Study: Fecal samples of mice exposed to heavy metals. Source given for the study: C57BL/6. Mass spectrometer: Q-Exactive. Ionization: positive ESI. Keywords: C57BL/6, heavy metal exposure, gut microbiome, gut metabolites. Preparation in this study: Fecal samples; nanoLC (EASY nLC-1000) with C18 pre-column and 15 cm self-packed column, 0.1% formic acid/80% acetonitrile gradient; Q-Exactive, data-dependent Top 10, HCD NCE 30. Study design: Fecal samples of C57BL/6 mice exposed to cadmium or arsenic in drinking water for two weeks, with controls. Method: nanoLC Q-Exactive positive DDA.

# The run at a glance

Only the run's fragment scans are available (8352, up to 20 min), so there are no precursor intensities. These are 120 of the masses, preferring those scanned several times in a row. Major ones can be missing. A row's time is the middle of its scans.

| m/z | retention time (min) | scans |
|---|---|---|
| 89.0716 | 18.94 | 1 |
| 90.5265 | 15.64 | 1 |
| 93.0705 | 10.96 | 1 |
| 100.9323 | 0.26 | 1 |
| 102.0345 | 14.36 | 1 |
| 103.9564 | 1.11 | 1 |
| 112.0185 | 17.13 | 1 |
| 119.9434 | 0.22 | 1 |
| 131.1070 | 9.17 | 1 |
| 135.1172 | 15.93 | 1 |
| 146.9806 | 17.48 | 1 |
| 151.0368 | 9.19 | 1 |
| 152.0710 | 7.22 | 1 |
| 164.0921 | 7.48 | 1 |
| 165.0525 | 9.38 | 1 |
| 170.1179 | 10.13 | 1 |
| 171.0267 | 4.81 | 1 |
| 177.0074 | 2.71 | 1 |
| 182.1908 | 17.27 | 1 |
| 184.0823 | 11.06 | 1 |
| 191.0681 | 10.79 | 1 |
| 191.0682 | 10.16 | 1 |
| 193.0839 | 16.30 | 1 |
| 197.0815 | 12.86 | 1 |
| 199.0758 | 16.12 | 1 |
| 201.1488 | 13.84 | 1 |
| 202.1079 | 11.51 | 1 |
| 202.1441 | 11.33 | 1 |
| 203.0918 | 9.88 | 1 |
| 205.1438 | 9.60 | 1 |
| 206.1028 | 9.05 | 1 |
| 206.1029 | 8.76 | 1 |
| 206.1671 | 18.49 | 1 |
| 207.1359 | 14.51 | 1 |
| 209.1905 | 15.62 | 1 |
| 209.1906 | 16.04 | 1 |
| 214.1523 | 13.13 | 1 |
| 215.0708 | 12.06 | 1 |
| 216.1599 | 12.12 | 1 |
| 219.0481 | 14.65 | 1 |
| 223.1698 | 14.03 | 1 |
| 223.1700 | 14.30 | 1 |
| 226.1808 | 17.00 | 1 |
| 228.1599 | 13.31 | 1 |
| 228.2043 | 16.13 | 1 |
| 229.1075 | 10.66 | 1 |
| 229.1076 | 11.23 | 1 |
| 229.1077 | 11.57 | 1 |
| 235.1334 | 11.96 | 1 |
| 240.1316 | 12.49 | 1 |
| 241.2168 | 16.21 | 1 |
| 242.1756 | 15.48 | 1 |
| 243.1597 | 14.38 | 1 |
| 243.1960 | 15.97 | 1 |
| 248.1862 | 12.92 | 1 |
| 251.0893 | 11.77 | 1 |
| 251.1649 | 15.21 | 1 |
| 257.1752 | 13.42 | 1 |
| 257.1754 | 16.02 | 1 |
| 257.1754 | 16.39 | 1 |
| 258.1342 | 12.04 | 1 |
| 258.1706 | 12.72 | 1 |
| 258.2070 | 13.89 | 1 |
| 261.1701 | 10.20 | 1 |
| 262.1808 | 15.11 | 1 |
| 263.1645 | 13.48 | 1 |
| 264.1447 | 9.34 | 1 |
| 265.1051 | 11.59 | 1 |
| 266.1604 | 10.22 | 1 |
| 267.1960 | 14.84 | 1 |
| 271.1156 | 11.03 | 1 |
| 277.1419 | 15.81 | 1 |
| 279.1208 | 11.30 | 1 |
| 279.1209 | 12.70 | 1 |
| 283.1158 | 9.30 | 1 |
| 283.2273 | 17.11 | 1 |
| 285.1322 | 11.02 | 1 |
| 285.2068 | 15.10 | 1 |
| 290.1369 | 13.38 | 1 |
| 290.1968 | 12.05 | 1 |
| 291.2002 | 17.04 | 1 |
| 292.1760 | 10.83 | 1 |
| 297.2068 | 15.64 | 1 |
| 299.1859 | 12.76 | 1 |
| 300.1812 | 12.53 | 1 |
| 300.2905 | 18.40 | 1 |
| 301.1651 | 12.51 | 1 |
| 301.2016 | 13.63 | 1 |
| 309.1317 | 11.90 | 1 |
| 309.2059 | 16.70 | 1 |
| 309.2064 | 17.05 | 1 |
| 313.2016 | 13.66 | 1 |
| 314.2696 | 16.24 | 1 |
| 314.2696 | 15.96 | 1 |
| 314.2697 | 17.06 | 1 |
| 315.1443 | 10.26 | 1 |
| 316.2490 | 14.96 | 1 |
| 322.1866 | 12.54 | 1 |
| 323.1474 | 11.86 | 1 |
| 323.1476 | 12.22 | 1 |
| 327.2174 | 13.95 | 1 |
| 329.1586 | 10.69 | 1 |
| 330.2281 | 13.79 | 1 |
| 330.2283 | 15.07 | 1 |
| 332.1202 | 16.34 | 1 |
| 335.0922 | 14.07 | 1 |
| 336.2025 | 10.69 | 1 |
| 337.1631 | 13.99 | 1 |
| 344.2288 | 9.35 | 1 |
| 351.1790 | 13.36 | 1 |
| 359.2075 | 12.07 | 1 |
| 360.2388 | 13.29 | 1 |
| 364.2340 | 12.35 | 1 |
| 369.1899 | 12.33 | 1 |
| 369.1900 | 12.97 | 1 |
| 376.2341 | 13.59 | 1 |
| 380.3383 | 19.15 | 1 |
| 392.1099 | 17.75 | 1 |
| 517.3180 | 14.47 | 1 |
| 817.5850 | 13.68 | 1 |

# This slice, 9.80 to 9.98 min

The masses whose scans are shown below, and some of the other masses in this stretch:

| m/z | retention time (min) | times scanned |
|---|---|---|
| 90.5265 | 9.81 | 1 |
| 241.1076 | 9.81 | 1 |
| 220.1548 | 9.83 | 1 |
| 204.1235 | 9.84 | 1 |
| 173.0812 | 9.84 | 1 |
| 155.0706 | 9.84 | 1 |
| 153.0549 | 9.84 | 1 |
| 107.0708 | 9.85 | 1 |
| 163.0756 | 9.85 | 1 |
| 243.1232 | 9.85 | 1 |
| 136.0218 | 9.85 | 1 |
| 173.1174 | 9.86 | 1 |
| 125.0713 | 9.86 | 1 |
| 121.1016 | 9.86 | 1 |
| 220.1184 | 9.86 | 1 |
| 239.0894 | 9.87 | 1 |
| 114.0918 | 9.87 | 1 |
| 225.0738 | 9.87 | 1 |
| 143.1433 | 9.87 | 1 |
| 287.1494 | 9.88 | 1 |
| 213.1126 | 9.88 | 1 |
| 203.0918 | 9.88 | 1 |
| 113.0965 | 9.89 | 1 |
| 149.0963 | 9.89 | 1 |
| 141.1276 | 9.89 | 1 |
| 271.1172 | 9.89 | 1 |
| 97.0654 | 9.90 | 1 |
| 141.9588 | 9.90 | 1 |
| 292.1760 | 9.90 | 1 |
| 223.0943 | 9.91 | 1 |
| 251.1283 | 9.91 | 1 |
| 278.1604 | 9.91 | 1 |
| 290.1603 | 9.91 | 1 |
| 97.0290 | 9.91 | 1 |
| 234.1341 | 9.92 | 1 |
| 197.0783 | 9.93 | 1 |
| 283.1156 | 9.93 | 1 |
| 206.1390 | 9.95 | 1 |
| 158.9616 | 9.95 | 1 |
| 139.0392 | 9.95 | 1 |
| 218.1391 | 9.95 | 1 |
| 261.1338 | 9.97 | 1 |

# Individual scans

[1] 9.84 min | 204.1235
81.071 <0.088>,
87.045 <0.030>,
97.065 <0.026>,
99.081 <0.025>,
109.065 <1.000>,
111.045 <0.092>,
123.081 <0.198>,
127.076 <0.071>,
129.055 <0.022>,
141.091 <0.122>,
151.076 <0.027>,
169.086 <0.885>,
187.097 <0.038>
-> Composition C9H18NO4+; not identified further.
Peak assignments:
- m/z 81.071 C6H9+
- m/z 109.065 C7H9O+
- m/z 111.045 C6H7O2+
- m/z 127.076 C7H11O2+ (loss of C2H7NO2)
- m/z 141.091 C8H13O2+ (loss of CH5NO2)
- m/z 169.086 C9H13O3+ (loss of H2O + NH3)

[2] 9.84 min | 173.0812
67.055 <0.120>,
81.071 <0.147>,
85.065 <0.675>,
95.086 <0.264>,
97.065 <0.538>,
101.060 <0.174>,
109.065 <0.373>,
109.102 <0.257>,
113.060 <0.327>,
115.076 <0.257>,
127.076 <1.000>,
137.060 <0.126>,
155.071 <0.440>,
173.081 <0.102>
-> Composition C8H13O4+; not identified further.
Peak assignments:
- m/z 67.055 C5H7+
- m/z 81.071 C6H9+ (loss of C2H4O4)
- m/z 85.065 C5H9O+ (loss of C3H4O3)
- m/z 95.086 C7H11+ (loss of CH2O4)
- m/z 97.065 C6H9O+ (loss of C2H4O3)
- m/z 101.060 C5H9O2+ (loss of C3H4O2)
- m/z 109.065 C7H9O+ (loss of CH2O2 + H2O)
- m/z 113.060 C6H9O2+ (loss of C2H4O2)
- m/z 115.076 C6H11O2+ (loss of C2H2O2)
- m/z 127.076 C7H11O2+ (loss of CH2O2)
- m/z 137.060 C8H9O2+ (loss of 2 H2O)
- m/z 155.071 C8H11O3+ (loss of H2O)
- m/z 173.081 C8H13O4+ (precursor)

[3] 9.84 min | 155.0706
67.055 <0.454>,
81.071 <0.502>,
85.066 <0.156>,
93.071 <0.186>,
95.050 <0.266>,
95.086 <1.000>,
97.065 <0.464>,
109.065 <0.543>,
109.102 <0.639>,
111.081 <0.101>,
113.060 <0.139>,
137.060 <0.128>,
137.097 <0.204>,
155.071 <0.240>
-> Likely formula C8H10O3 ([M+H]+, ion C8H11O3+).
Peak assignments:
- m/z 67.055 C5H7+ (loss of C3H4O3)
- m/z 81.071 C6H9+ (loss of C2H2O3)
- m/z 85.066 C5H9O+ (loss of C3H2O2)
- m/z 93.071 C7H9+ (loss of CH2O3)
- m/z 95.050 C6H7O+ (loss of C2H4O2)
- m/z 97.065 C6H9O+ (loss of C2H2O2)
- m/z 109.065 C7H9O+ (loss of CH2O2)
- m/z 111.081 C7H11O+ (loss of CO2)
- m/z 113.060 C6H9O2+ (loss of C2H2O)
- m/z 137.060 C8H9O2+ (loss of H2O)
- m/z 155.071 C8H11O3+ (precursor)

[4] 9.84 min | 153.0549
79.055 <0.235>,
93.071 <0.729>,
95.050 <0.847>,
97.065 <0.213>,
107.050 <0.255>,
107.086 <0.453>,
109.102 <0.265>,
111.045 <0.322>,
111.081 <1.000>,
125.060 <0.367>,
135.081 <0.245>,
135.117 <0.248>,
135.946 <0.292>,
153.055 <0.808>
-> Composition C8H9O3+; not identified further.
Peak assignments:
- m/z 79.055 C6H7+ (loss of C2H2O3)
- m/z 95.050 C6H7O+ (loss of C2H2O2)
- m/z 97.065 C6H9O+ (loss of C2O2)
- m/z 107.050 C7H7O+ (loss of CH2O2)
- m/z 111.045 C6H7O2+ (loss of C2H2O)
- m/z 125.060 C7H9O2+ (loss of CO)
- m/z 153.055 C8H9O3+ (precursor)

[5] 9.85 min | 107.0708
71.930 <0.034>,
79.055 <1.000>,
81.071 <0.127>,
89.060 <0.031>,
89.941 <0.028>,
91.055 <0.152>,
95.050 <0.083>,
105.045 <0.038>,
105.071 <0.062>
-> Composition C4H11O3+; not identified further. A better scan would help confirm this. Some main peaks are unassigned, so the spectrum may be mixed.

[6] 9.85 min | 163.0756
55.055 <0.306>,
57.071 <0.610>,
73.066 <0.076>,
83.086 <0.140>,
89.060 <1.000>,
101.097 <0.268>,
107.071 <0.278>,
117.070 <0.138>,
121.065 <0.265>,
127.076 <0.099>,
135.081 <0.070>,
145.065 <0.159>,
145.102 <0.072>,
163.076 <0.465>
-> Composition C10H11O2+; not identified further.

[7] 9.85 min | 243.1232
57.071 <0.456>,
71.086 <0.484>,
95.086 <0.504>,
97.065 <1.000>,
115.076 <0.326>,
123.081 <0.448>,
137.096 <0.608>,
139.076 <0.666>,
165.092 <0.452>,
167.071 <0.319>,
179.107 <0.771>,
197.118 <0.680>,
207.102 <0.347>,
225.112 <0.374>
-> Composition C12H19O5+; not identified further.
Peak assignments:
- m/z 57.071 C4H9+
- m/z 71.086 C5H11+
- m/z 95.086 C7H11+
- m/z 97.065 C6H9O+
- m/z 115.076 C6H11O2+
- m/z 137.096 C9H13O+
- m/z 139.076 C8H11O2+
- m/z 165.092 C10H13O2+ (loss of C2H6O3)
- m/z 167.071 C9H11O3+ (loss of C3H8O2)
- m/z 179.107 C11H15O2+ (loss of CH2O2 + H2O)
- m/z 197.118 C11H17O3+ (loss of CH2O2)
- m/z 207.102 C12H15O3+ (loss of 2 H2O)
- m/z 225.112 C12H17O4+ (loss of H2O)

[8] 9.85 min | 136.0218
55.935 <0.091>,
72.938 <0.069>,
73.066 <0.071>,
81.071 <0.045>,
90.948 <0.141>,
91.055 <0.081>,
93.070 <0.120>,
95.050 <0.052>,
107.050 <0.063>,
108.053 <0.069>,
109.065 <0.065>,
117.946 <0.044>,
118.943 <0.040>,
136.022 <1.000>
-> Ion formula probably C7H6NS+. The call may need more than this one scan.

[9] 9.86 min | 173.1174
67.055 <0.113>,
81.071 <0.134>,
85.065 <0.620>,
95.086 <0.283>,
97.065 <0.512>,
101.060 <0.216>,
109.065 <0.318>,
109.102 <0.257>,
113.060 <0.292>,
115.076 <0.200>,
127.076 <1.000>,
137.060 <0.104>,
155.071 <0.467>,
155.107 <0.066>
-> Composition C9H17O3+; not identified further.
Peak assignments:
- m/z 67.055 C5H7+
- m/z 81.071 C6H9+ (loss of C3H8O3)
- m/z 85.065 C5H9O+ (loss of C4H8O2)
- m/z 95.086 C7H11+ (loss of C2H6O3)
- m/z 97.065 C6H9O+ (loss of C3H8O2)
- m/z 101.060 C5H9O2+ (loss of C4H8O)
- m/z 109.065 C7H9O+
- m/z 109.102 C8H13+ (loss of CH2O2 + H2O)
- m/z 113.060 C6H9O2+ (loss of C3H8O)
- m/z 115.076 C6H11O2+ (loss of C3H6O)
- m/z 127.076 C7H11O2+ (loss of C2H6O)
- m/z 155.107 C9H15O2+ (loss of H2O)

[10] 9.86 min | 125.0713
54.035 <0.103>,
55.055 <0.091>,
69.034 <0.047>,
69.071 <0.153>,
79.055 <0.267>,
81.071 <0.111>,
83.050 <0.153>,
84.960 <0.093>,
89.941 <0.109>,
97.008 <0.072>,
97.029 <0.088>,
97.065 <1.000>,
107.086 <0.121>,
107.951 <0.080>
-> Likely formula C6H8N2O ([M+H]+, ion C6H9N2O+).

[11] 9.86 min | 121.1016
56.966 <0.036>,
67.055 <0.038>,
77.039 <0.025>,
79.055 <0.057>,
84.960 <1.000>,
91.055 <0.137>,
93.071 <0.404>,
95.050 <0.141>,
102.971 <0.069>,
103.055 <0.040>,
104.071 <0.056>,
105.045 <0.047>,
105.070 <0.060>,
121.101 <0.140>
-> Composition C9H13+; not identified further. This ion alone may not settle the call. Some main peaks are unassigned, so the spectrum may be mixed.

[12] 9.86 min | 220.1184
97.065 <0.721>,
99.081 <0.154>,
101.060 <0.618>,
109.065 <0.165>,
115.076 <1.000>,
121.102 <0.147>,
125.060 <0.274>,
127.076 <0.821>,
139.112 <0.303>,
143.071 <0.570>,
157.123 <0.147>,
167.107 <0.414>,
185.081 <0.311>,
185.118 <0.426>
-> Likely formula C9H14O5 ([M+NH4]+, ion C9H18NO5+).
Peak assignments:
- m/z 97.065 C6H9O+
- m/z 99.081 C6H11O+
- m/z 101.060 C5H9O2+
- m/z 109.065 C7H9O+
- m/z 115.076 C6H11O2+
- m/z 125.060 C7H9O2+
- m/z 127.076 C7H11O2+ (loss of C2H7NO3)
- m/z 143.071 C7H11O3+ (loss of C2H7NO2)
- m/z 185.081 C9H13O4+ (loss of H2O + NH3)

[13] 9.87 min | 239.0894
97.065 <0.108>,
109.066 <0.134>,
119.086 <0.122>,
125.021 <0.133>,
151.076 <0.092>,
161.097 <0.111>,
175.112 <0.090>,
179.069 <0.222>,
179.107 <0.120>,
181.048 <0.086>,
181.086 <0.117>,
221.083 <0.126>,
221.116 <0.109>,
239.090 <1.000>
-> Ion formula probably C10H16NaO5+.
Peak assignments:
- m/z 97.065 C6H9O+
- m/z 109.066 C7H9O+
- m/z 119.086 C9H11+
- m/z 125.021 C4H6NaO3+
- m/z 151.076 C9H11O2+
- m/z 179.069 C8H12NaO3+ (loss of C2H4O2)
- m/z 181.048 C7H10NaO4+ (loss of C3H6O)
- m/z 239.090 C10H16NaO5+ (precursor)

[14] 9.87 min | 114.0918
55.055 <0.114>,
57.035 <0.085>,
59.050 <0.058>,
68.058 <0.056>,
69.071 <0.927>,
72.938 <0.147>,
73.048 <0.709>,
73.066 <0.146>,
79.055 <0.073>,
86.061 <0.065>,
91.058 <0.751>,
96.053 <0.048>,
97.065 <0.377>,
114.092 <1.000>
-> Composition C6H12NO+; not identified further.

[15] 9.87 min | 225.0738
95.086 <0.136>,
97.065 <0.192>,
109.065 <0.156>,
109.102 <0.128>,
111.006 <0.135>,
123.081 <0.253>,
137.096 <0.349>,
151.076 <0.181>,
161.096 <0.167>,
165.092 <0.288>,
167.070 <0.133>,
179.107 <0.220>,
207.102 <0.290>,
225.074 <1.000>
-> Ion formula probably C9H14NaO5+.
Peak assignments:
- m/z 95.086 C7H11+
- m/z 97.065 C6H9O+
- m/z 109.065 C7H9O+
- m/z 111.006 C3H4NaO3+
- m/z 151.076 C9H11O2+
- m/z 167.070 C7H12NaO3+ (loss of C2H2O2)
- m/z 225.074 C9H14NaO5+ (precursor)

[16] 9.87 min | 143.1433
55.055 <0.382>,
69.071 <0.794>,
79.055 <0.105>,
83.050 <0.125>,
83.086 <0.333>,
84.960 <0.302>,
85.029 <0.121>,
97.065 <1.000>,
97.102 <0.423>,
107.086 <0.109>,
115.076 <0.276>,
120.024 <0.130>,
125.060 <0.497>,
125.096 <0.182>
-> Likely formula C9H18O ([M+H]+, ion C9H19O+). Some main peaks are unassigned, so the spectrum may be mixed.

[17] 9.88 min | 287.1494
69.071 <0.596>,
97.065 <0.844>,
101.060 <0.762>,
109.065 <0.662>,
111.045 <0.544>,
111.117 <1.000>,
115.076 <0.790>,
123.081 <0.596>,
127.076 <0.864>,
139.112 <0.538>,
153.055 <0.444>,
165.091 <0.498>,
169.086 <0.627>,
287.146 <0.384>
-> Ion formula probably C14H23O6+. A better scan would help confirm this.
Peak assignments:
- m/z 69.071 C5H9+
- m/z 97.065 C6H9O+
- m/z 101.060 C5H9O2+
- m/z 109.065 C7H9O+
- m/z 111.045 C6H7O2+
- m/z 111.117 C8H15+
- m/z 115.076 C6H11O2+
- m/z 127.076 C7H11O2+
- m/z 139.112 C9H15O+
- m/z 153.055 C8H9O3+
- m/z 165.091 C10H13O2+
- m/z 169.086 C9H13O3+

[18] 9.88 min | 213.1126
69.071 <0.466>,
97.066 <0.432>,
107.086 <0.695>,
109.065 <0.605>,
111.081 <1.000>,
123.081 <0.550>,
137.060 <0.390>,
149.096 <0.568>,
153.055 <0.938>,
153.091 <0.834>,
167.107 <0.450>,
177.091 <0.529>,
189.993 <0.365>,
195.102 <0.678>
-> Likely formula C11H16O4 ([M+H]+, ion C11H17O4+).
Peak assignments:
- m/z 69.071 C5H9+
- m/z 97.066 C6H9O+
- m/z 107.086 C8H11+
- m/z 109.065 C7H9O+
- m/z 111.081 C7H11O+
- m/z 137.060 C8H9O2+ (loss of C3H8O2)
- m/z 149.096 C10H13O+ (loss of CH2O2 + H2O)
- m/z 153.055 C8H9O3+ (loss of C3H8O)
- m/z 153.091 C9H13O2+ (loss of C2H4O2)
- m/z 167.107 C10H15O2+ (loss of CH2O2)
- m/z 177.091 C11H13O2+ (loss of 2 H2O)
- m/z 195.102 C11H15O3+ (loss of H2O)

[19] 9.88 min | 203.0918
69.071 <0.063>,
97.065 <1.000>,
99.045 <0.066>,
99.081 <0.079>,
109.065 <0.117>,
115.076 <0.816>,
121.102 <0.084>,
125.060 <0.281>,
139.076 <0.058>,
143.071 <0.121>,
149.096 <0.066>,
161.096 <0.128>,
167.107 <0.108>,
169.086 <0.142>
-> Composition C9H15O5+; not identified further. This ion alone may not settle the call.
Peak assignments:
- m/z 69.071 C5H9+
- m/z 97.065 C6H9O+
- m/z 99.045 C5H7O2+
- m/z 99.081 C6H11O+
- m/z 109.065 C7H9O+ (loss of C2H6O4)
- m/z 115.076 C6H11O2+ (loss of C3H4O3)
- m/z 125.060 C7H9O2+ (loss of C2H6O3)
- m/z 139.076 C8H11O2+ (loss of CH2O2 + H2O)
- m/z 143.071 C7H11O3+ (loss of C2H4O2)

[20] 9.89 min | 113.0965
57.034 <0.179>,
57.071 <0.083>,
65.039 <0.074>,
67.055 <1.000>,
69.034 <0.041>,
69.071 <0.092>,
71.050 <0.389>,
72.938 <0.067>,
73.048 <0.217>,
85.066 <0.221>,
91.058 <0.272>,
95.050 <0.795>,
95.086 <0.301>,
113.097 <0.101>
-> Likely formula C7H12O ([M+H]+, ion C7H13O+).
Peak assignments:
- m/z 57.034 C3H5O+ (loss of C4H8)
- m/z 57.071 C4H9+ (loss of C3H4O)
- m/z 65.039 C5H5+
- m/z 67.055 C5H7+ (loss of C2H6O)
- m/z 69.034 C4H5O+ (loss of C3H8)
- m/z 69.071 C5H9+ (loss of C2H4O)
- m/z 71.050 C4H7O+ (loss of C3H6)
- m/z 85.066 C5H9O+ (loss of C2H4)
- m/z 95.086 C7H11+ (loss of H2O)
- m/z 113.097 C7H13O+ (precursor)
Candidates for C7H12O [M+H]+, with the chance of each:
- 4-Heptenal, CCC=CCCC=O: 8%
- 1-Hepten-3-one, C=CC(=O)CCCC: 4%
- 3-ethylpenta-1,4-dien-3-ol, C=CC(O)(C=C)CC: 4%
- 1,6-Heptadien-4-ol, C=CCC(O)CC=C: 3%
- not listed: 81%

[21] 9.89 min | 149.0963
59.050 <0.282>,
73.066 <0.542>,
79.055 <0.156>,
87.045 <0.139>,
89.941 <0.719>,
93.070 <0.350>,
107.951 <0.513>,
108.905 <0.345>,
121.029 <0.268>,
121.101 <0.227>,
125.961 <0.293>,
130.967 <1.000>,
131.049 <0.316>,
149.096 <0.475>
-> Composition C10H13O+; not identified further. A better scan would help confirm this.

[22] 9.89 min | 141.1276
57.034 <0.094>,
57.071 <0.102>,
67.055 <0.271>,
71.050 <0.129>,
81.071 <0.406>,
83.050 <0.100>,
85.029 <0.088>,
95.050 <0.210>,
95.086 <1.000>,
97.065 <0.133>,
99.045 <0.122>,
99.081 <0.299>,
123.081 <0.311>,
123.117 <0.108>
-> Likely formula C9H16O ([M+H]+, ion C9H17O+).
Peak assignments:
- m/z 57.034 C3H5O+ (loss of C6H12)
- m/z 57.071 C4H9+ (loss of C5H8O)
- m/z 67.055 C5H7+ (loss of C4H10O)
- m/z 71.050 C4H7O+ (loss of C5H10)
- m/z 81.071 C6H9+ (loss of C3H8O)
- m/z 83.050 C5H7O+ (loss of C4H10)
- m/z 95.086 C7H11+ (loss of C2H6O)
- m/z 97.065 C6H9O+ (loss of C3H8)
- m/z 99.081 C6H11O+ (loss of C3H6)
- m/z 123.117 C9H15+ (loss of H2O)

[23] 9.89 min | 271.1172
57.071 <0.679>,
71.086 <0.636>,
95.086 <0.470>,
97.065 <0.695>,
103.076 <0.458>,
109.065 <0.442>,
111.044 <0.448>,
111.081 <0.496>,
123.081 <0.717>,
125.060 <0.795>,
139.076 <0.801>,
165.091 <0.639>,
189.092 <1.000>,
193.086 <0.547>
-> Ion formula probably C13H19O6+.
Peak assignments:
- m/z 57.071 C4H9+
- m/z 71.086 C5H11+
- m/z 95.086 C7H11+
- m/z 97.065 C6H9O+
- m/z 103.076 C5H11O2+
- m/z 109.065 C7H9O+
- m/z 111.044 C6H7O2+
- m/z 111.081 C7H11O+
- m/z 125.060 C7H9O2+
- m/z 139.076 C8H11O2+
- m/z 165.091 C10H13O2+
- m/z 189.092 C12H13O2+

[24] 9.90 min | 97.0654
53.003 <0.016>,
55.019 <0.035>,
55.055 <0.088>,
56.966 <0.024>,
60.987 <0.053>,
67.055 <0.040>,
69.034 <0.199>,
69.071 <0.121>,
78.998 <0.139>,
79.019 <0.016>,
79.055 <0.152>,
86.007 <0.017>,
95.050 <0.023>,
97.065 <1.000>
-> Composition C6H9O+; not identified further. Possibly formed in the source.
Peak assignments:
- m/z 53.003 C3HO+ (loss of C3H8)
- m/z 55.019 C3H3O+ (loss of C3H6)
- m/z 55.055 C4H7+ (loss of C2H2O)
- m/z 67.055 C5H7+ (loss of CH2O)
- m/z 69.034 C4H5O+ (loss of C2H4)
- m/z 69.071 C5H9+ (loss of CO)
- m/z 79.055 C6H7+ (loss of H2O)
- m/z 97.065 C6H9O+ (precursor)

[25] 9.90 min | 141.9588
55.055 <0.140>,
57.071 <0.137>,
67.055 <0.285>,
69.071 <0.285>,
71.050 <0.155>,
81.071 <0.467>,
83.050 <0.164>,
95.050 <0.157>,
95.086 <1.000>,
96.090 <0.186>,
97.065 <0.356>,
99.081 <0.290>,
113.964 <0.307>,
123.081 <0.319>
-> Likely iron adduct ion: FeC3H4NO2+. A better scan would help confirm this.

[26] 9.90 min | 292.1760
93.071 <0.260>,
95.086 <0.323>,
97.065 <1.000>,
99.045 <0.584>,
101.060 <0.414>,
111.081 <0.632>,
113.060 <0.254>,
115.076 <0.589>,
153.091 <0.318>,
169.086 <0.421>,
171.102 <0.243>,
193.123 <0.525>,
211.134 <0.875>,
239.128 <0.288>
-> Ion formula probably C13H26NO6+.
Peak assignments:
- m/z 93.071 C7H9+
- m/z 95.086 C7H11+
- m/z 97.065 C6H9O+
- m/z 99.045 C5H7O2+
- m/z 101.060 C5H9O2+
- m/z 111.081 C7H11O+
- m/z 113.060 C6H9O2+
- m/z 115.076 C6H11O2+
- m/z 153.091 C9H13O2+
- m/z 171.102 C9H15O3+
- m/z 193.123 C12H17O2+
- m/z 211.134 C12H19O3+
- m/z 239.128 C13H19O4+ (loss of 2 H2O + NH3)

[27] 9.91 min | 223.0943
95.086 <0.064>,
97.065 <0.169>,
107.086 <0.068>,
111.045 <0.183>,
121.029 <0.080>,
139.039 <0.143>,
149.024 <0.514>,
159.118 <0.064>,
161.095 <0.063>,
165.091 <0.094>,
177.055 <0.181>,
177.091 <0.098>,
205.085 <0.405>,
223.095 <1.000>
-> Composition C10H16NaO4+; not identified further. This ion alone may not settle the call.
Peak assignments:
- m/z 95.086 C7H11+
- m/z 97.065 C6H9O+
- m/z 107.086 C8H11+
- m/z 111.045 C6H7O2+
- m/z 121.029 C7H5O2+
- m/z 139.039 C7H7O3+
- m/z 161.095 C9H14NaO+ (loss of CH2O3)
- m/z 165.091 C10H13O2+
- m/z 205.085 C10H14NaO3+ (loss of H2O)
- m/z 223.095 C10H16NaO4+ (precursor)

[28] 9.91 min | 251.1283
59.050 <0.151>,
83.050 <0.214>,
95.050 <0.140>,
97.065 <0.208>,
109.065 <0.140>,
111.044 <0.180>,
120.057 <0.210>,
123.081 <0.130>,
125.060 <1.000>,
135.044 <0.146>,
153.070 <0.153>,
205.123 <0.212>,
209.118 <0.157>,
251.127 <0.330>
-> Likely formula C14H18O4 ([M+H]+, ion C14H19O4+).
Peak assignments:
- m/z 59.050 C3H7O+
- m/z 83.050 C5H7O+
- m/z 95.050 C6H7O+
- m/z 97.065 C6H9O+
- m/z 109.065 C7H9O+
- m/z 111.044 C6H7O2+
- m/z 120.057 C8H8O+•
- m/z 125.060 C7H9O2+
- m/z 135.044 C8H7O2+
- m/z 153.070 C12H9+
- m/z 205.123 C13H17O2+ (loss of CH2O2)
- m/z 209.118 C12H17O3+ (loss of C2H2O)
- m/z 251.127 C14H19O4+ (precursor)

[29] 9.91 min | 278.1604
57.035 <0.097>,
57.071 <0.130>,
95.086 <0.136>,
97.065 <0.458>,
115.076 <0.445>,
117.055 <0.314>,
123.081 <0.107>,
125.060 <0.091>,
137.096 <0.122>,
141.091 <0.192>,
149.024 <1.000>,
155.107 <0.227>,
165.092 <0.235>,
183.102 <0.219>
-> Likely formula C12H20O6 ([M+NH4]+, ion C12H24NO6+).
Peak assignments:
- m/z 57.035 C3H5O+
- m/z 57.071 C4H9+
- m/z 95.086 C7H11+
- m/z 97.065 C6H9O+
- m/z 115.076 C6H11O2+
- m/z 117.055 C5H9O3+
- m/z 125.060 C7H9O2+
- m/z 137.096 C9H13O+
- m/z 141.091 C8H13O2+
- m/z 149.024 C8H5O3+
- m/z 155.107 C9H15O2+
- m/z 165.092 C10H13O2+
- m/z 183.102 C10H15O3+

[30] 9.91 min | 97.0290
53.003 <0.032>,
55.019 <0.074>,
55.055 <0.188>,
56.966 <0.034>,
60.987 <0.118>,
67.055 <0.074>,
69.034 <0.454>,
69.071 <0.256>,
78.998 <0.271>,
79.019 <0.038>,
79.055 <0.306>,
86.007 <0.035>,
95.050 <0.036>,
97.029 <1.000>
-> Composition C5H5O2+; not identified further. A better scan would help confirm this.

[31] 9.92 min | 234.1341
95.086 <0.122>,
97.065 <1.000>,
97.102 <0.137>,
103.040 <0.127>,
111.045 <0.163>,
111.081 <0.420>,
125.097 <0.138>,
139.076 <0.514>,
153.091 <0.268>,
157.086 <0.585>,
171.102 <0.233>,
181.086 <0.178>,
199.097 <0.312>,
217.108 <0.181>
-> Composition C10H20NO5+; not identified further.
Peak assignments:
- m/z 95.086 C7H11+
- m/z 97.065 C6H9O+
- m/z 97.102 C7H13+
- m/z 103.040 C4H7O3+
- m/z 111.045 C6H7O2+
- m/z 111.081 C7H11O+
- m/z 125.097 C8H13O+
- m/z 139.076 C8H11O2+
- m/z 153.091 C9H13O2+
- m/z 157.086 C8H13O3+ (loss of C2H7NO2)
- m/z 171.102 C9H15O3+ (loss of CH5NO2)
- m/z 181.086 C10H13O3+ (loss of 2 H2O + NH3)
- m/z 199.097 C10H15O4+ (loss of H2O + NH3)
- m/z 217.108 C10H17O5+ (loss of NH3)

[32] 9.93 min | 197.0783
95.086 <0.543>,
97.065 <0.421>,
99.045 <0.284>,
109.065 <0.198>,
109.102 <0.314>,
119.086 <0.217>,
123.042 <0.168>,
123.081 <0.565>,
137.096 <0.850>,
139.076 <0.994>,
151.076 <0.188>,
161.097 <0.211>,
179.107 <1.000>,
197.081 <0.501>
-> Likely formula C8H14O4 ([M+Na]+, ion C8H14NaO4+).
Peak assignments:
- m/z 95.086 C7H11+
- m/z 97.065 C6H9O+
- m/z 99.045 C5H7O2+ (loss of C3H7NaO2)
- m/z 109.065 C7H9O+
- m/z 123.042 C5H8NaO2+ (loss of C3H6O2)
- m/z 139.076 C8H11O2+
- m/z 197.081 C8H14NaO4+ (precursor)

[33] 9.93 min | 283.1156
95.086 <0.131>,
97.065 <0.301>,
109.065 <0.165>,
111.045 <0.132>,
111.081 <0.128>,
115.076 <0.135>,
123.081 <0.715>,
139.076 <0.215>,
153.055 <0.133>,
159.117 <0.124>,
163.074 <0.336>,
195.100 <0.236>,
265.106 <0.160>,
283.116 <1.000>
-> Comes out with scan 29, and the two masses fit one molecule, C12H20O6, as [M+NH4]+ there and [M+Na]+ here. The ion is then C12H20NaO6+.
Peak assignments:
- m/z 95.086 C7H11+
- m/z 97.065 C6H9O+
- m/z 109.065 C7H9O+
- m/z 111.045 C6H7O2+
- m/z 111.081 C7H11O+
- m/z 115.076 C6H11O2+
- m/z 139.076 C8H11O2+
- m/z 153.055 C8H9O3+
- m/z 163.074 C8H12NaO2+
- m/z 195.100 C9H16NaO3+ (loss of C3H4O3)
- m/z 265.106 C12H18NaO5+ (loss of H2O)
- m/z 283.116 C12H20NaO6+ (precursor)

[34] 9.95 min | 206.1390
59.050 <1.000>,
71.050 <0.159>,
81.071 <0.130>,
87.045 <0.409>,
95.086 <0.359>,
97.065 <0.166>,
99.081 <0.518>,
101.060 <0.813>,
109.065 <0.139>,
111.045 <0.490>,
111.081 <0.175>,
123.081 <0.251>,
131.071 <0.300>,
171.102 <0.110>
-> Composition C9H20NO4+; not identified further.
Peak assignments:
- m/z 59.050 C3H7O+
- m/z 71.050 C4H7O+
- m/z 81.071 C6H9+
- m/z 87.045 C4H7O2+
- m/z 95.086 C7H11+
- m/z 97.065 C6H9O+
- m/z 99.081 C6H11O+
- m/z 101.060 C5H9O2+
- m/z 109.065 C7H9O+
- m/z 111.045 C6H7O2+
- m/z 111.081 C7H11O+
- m/z 131.071 C6H11O3+ (loss of C3H9NO)
- m/z 171.102 C9H15O3+ (loss of H2O + NH3)

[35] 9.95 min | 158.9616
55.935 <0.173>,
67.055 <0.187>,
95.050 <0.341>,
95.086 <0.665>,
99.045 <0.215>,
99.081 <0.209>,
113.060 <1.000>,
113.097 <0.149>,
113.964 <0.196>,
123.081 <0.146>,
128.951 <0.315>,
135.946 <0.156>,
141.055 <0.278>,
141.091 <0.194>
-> Mass differences fit CH2O to 128.951. No formula scored well. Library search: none.

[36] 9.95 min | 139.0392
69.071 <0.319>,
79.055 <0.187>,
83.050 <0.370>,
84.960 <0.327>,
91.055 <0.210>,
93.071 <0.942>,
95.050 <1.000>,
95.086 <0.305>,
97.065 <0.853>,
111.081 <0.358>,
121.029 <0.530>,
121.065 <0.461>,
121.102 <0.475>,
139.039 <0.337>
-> Ion formula probably C7H7O3+. The call may need more than this one scan.

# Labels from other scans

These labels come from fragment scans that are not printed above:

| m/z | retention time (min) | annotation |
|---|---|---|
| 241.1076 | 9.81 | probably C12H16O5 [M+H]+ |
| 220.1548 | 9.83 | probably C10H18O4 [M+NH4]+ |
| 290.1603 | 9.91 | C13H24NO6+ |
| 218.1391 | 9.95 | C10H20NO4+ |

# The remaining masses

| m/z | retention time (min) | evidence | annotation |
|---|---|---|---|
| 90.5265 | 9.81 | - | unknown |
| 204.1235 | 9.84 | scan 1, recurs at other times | C9H18NO4+ (perhaps background, or a peak's tail) |
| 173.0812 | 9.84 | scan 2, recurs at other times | C8H13O4+ (perhaps background, or a peak's tail) |
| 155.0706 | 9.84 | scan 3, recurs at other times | probably C8H10O3 [M+H]+ (perhaps background, or a peak's tail) |
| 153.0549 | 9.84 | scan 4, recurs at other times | C8H9O3+ (perhaps background, or a peak's tail) |
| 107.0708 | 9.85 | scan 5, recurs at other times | probably C4H11O3+ (the spectrum may be mixed) (perhaps background, or a peak's tail) |
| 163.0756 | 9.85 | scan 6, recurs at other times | probably C10H11O2+ (perhaps background, or a peak's tail) |
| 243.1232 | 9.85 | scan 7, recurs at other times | C12H19O5+ (perhaps background, or a peak's tail) |
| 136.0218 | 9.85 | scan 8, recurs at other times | tentatively C7H6NS+ (perhaps background, or a peak's tail) |
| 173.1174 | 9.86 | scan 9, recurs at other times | C9H17O3+ (perhaps background, or a peak's tail) |
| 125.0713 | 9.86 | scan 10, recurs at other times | probably C6H8N2O [M+H]+ (perhaps background, or a peak's tail) |
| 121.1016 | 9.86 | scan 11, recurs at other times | probably C9H13+ (the spectrum may be mixed) (perhaps background, or a peak's tail) |
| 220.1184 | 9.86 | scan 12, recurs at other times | probably C9H14O5 [M+NH4]+ (perhaps background, or a peak's tail) |
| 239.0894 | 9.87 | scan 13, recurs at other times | tentatively C10H16NaO5+ (perhaps background, or a peak's tail) |
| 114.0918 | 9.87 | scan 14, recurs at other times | probably C6H12NO+ (perhaps background, or a peak's tail) |
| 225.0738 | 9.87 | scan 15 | tentatively C9H14NaO5+ |
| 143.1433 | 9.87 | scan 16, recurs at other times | probably C9H18O [M+H]+ (the spectrum may be mixed) (perhaps background, or a peak's tail) |
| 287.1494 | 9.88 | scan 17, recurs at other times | tentatively C14H23O6+ (perhaps background, or a peak's tail) |
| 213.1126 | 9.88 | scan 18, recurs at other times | probably C11H16O4 [M+H]+ (perhaps background, or a peak's tail) |
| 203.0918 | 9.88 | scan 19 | probably C9H15O5+ |
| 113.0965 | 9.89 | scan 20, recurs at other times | probably C7H12O [M+H]+ (perhaps background, or a peak's tail) |
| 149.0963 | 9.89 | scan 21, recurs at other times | probably C10H13O+ (perhaps background, or a peak's tail) |
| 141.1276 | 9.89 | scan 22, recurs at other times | probably C9H16O [M+H]+ (perhaps background, or a peak's tail) |
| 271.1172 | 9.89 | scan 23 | tentatively C13H19O6+ |
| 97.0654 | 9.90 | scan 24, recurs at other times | C6H9O+ (perhaps background, or a peak's tail) |
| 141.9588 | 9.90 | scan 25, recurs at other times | probably an iron adduct ion (perhaps background, or a peak's tail) |
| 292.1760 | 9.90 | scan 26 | tentatively C13H26NO6+ |
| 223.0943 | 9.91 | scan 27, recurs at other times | probably C10H16NaO4+ (perhaps background, or a peak's tail) |
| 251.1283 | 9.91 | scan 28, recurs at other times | probably C14H18O4 [M+H]+ (perhaps background, or a peak's tail) |
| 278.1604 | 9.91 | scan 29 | probably C12H20O6 [M+NH4]+ |
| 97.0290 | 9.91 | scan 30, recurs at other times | probably C5H5O2+ (perhaps background, or a peak's tail) |
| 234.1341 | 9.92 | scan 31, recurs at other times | C10H20NO5+ (perhaps background, or a peak's tail) |
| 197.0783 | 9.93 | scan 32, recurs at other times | probably C8H14O4 [M+Na]+ (perhaps background, or a peak's tail) |
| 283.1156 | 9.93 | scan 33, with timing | probably [M+Na]+ of the molecule that gives 278.1604 (C12H20O6) |
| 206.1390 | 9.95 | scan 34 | C9H20NO4+ |
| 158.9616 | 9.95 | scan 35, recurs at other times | unknown (perhaps background, or a peak's tail) |
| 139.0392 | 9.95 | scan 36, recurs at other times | tentatively C7H7O3+ (perhaps background, or a peak's tail) |
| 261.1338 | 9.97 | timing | probably [M+H]+ of the molecule that gives 278.1604 (C12H20O6) |

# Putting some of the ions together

- At 9.91 min, 3 masses probably come from one molecule, C12H20O6: 278.1604 [M+NH4]+, 261.1338 [M+H]+ and 283.1156 [M+Na]+.